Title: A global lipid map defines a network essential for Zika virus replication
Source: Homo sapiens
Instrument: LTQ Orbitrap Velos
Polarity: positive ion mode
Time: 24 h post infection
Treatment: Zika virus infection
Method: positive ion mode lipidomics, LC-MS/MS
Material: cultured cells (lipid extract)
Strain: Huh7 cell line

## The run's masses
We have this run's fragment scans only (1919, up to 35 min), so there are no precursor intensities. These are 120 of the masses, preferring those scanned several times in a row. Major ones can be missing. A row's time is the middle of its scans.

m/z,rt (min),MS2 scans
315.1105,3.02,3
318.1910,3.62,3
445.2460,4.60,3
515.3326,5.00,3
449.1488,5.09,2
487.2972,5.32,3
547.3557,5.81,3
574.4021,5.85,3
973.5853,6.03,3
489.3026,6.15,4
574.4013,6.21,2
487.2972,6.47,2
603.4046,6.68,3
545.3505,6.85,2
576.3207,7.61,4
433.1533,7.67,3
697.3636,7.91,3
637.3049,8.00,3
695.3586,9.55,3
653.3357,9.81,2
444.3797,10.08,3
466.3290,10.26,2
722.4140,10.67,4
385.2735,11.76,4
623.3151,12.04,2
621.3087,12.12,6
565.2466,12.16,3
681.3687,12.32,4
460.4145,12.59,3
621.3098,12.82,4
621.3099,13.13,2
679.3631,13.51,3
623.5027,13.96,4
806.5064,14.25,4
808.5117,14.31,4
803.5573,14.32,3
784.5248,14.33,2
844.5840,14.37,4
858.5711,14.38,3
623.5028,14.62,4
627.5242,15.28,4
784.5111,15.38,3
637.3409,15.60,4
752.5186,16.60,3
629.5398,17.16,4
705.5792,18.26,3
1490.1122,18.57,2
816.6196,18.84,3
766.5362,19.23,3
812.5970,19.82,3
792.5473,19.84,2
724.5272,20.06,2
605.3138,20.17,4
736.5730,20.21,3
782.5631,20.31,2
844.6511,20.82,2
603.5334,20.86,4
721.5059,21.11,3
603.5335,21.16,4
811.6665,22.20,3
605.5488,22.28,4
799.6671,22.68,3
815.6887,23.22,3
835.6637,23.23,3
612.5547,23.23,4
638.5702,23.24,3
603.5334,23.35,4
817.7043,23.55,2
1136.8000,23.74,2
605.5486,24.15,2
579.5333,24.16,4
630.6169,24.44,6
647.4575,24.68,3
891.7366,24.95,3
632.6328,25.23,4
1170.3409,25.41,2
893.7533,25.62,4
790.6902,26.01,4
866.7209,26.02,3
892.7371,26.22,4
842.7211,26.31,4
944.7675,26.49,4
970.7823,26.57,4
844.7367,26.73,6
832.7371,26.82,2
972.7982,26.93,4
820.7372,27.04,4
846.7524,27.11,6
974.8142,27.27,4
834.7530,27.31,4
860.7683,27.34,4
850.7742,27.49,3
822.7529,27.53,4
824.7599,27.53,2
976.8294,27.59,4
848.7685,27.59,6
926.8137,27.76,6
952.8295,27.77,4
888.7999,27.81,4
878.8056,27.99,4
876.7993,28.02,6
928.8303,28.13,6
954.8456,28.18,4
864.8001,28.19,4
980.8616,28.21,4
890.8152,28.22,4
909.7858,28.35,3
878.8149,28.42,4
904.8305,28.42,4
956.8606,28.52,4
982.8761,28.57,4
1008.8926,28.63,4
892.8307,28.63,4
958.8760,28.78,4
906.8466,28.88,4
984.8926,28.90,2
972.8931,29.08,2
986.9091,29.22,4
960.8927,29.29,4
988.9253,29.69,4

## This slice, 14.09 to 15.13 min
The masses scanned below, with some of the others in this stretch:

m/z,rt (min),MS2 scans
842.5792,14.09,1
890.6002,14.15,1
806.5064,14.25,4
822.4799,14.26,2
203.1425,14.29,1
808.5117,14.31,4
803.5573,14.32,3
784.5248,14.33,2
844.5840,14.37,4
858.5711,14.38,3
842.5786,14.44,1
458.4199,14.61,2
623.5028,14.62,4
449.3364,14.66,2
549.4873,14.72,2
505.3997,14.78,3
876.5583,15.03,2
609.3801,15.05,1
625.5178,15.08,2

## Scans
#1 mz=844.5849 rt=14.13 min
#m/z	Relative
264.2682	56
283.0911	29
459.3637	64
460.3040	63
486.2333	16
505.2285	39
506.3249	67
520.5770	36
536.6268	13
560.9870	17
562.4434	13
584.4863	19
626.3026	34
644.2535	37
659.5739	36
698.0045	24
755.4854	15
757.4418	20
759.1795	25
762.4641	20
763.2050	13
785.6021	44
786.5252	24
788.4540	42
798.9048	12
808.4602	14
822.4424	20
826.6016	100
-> Best ion formula, uncertain: C49H83NO8P+. A better scan would help confirm this.

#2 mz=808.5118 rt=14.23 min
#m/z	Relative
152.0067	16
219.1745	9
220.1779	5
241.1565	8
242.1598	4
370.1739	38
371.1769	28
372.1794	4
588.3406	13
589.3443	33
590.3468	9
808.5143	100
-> Best ion formula, uncertain: C48H69N3NaO6+. The selected precursor is its M+2 isotope peak. Confidence 0.61.

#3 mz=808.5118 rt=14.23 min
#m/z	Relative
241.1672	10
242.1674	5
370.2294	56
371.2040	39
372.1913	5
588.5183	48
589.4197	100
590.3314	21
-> Best ion formula, uncertain: C48H69N3NaO6+. The selected precursor is its M+2 isotope peak. Confidence 0.69.

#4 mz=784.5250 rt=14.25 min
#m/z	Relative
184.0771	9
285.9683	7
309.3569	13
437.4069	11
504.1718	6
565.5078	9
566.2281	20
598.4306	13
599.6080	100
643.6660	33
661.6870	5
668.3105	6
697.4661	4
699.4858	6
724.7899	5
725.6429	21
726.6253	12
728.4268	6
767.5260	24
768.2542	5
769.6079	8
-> Best ion formula, uncertain: C48H70N3O6+. This ion alone may not settle the call. Much of the strong signal is not assigned to this ion.

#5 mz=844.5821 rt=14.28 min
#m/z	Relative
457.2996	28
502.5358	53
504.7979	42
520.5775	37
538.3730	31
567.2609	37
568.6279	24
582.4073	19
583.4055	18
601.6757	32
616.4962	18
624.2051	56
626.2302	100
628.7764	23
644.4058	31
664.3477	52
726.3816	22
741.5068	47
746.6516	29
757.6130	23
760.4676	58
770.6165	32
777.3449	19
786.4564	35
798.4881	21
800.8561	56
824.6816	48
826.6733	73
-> Best ion formula, uncertain: C49H83NO8P+. Much of the strong signal is not assigned to this ion.

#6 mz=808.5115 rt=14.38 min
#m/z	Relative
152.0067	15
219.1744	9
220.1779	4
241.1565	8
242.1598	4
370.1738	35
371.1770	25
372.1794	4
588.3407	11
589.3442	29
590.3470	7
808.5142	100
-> Best ion formula, uncertain: C48H69N3NaO6+. The selected precursor is its M+2 isotope peak. Confidence 0.54.

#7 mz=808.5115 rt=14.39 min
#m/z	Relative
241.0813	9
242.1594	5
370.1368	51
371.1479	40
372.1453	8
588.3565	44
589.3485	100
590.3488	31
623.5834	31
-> Best ion formula, uncertain: C48H69N3NaO6+. The selected precursor is its M+2 isotope peak. Confidence 0.55.

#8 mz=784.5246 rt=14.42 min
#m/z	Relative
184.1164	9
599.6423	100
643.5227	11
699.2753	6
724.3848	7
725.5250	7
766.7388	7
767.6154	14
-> Best ion formula, uncertain: C48H70N3O6+. This ion alone may not settle the call. Much of the strong signal is not assigned to this ion.

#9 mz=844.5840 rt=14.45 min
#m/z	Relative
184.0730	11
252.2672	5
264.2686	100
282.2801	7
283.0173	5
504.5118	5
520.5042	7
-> Tentatively the lipid PE 44:8 (C49H82NO8P, [M+H]+). A better scan would help confirm this. Confidence 0.68.
Fragment ions:
184.0730: C5H15NO4P+
264.2686: C18H34N+
504.5118: C34H66NO+

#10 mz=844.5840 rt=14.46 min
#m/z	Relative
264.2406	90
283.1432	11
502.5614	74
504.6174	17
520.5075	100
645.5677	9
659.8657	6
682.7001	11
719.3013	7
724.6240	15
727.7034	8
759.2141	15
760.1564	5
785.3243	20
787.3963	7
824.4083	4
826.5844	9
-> Best ion formula, uncertain: C49H83NO8P+. A better scan would help confirm this.

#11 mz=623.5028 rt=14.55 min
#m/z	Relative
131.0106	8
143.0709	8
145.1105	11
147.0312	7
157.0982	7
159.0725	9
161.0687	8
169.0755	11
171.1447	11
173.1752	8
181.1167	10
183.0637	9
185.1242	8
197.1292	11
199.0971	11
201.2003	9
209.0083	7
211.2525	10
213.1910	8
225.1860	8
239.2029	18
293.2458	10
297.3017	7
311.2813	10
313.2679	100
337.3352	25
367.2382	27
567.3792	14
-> Ion formula C41H67O4+; adduct and structure open. A better scan would help confirm this. Much of the strong signal is not assigned to this ion.

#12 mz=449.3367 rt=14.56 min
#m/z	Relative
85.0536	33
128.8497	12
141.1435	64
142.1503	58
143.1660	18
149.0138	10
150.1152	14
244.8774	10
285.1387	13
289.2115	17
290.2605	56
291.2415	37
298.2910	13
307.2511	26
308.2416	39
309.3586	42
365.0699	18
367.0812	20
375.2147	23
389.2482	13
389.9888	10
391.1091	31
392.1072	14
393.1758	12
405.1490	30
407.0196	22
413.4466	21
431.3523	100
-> Best ion formula, uncertain: C26H45N2O4+. A better scan would help confirm this. Much of the strong signal is not assigned to this ion.

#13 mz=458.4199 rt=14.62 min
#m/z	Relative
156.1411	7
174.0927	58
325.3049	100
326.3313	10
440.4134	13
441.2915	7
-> Ion formula C27H56NO4+; adduct and structure open. A better scan would help confirm this.

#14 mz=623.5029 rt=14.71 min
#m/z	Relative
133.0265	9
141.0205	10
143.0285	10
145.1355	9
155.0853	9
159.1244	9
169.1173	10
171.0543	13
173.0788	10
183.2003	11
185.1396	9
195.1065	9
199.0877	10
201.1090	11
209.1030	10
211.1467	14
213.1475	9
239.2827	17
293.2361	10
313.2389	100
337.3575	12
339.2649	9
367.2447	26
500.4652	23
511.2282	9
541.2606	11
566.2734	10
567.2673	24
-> Ion formula C41H67O4+; adduct and structure open. A better scan would help confirm this. Much of the strong signal is not assigned to this ion.

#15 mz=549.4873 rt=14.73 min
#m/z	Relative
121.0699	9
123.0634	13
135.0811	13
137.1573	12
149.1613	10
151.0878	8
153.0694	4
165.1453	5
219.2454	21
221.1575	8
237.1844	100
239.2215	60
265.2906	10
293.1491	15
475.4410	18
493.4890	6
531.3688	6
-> Ion formula C35H65O4+; adduct and structure open. A better scan would help confirm this.

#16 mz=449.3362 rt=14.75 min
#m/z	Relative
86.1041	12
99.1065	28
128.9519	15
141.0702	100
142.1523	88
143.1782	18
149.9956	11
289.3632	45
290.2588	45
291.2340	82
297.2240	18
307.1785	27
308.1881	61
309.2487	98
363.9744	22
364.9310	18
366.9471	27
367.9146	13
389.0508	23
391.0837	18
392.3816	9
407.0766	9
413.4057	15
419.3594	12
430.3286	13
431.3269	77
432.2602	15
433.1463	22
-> Best ion formula, uncertain: C26H45N2O4+. Much of the strong signal is not assigned to this ion.

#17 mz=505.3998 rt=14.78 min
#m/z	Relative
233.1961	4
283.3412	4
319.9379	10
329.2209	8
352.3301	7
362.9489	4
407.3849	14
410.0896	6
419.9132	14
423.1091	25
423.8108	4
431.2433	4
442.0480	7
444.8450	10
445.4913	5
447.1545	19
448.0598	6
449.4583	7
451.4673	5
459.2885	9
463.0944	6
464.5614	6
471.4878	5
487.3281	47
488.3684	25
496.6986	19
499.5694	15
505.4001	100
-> Best ion formula, uncertain: C30H53N2O4+. A better scan would help confirm this.

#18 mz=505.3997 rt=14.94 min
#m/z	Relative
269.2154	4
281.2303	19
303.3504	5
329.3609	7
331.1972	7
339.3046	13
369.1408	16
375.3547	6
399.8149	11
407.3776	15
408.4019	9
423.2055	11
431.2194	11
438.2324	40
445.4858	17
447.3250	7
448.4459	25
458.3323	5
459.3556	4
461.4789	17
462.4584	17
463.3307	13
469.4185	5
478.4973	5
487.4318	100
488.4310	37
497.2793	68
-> Best ion formula, uncertain: C30H53N2O4+. A better scan would help confirm this. Much of the strong signal is not assigned to this ion.

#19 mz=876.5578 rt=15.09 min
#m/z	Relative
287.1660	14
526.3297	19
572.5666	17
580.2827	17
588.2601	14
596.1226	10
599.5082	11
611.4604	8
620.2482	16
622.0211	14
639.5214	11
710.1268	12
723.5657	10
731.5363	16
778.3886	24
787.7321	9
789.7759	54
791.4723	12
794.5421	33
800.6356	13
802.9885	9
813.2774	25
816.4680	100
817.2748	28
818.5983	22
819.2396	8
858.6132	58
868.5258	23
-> Best ion formula, uncertain: C45H83NO13P+. Much of the strong signal is not assigned to this ion.

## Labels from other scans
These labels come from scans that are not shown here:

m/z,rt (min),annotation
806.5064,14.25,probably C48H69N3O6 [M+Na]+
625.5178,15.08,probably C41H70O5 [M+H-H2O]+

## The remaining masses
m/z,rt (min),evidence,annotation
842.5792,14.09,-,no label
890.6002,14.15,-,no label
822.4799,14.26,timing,probably [M+K]+ of the molecule that gives 806.5064 (C48H69N3O6)
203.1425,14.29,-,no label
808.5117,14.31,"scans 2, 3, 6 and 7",perhaps an isotope peak of C48H69N3NaO6+
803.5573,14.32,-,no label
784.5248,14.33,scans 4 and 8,tentatively C48H70N3O6+ (the spectrum may be mixed)
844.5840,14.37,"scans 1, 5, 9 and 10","tentatively PE 44:8, C49H82NO8P [M+H]+"
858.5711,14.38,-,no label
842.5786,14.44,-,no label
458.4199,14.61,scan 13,probably C27H56NO4+
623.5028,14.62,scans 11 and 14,probably C41H67O4+ (the spectrum may be mixed)
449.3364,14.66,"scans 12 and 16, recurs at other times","tentatively C26H45N2O4+ (the spectrum may be mixed) (perhaps background, or a peak's tail)"
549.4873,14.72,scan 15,probably C35H65O4+
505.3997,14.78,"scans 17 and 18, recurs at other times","tentatively C30H53N2O4+ (perhaps background, or a peak's tail)"
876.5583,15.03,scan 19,tentatively C45H83NO13P+ (the spectrum may be mixed)
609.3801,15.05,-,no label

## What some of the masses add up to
- At 14.25 min, 2 masses probably come from one molecule, C48H69N3O6: 806.5064 [M+Na]+ and 822.4799 [M+K]+.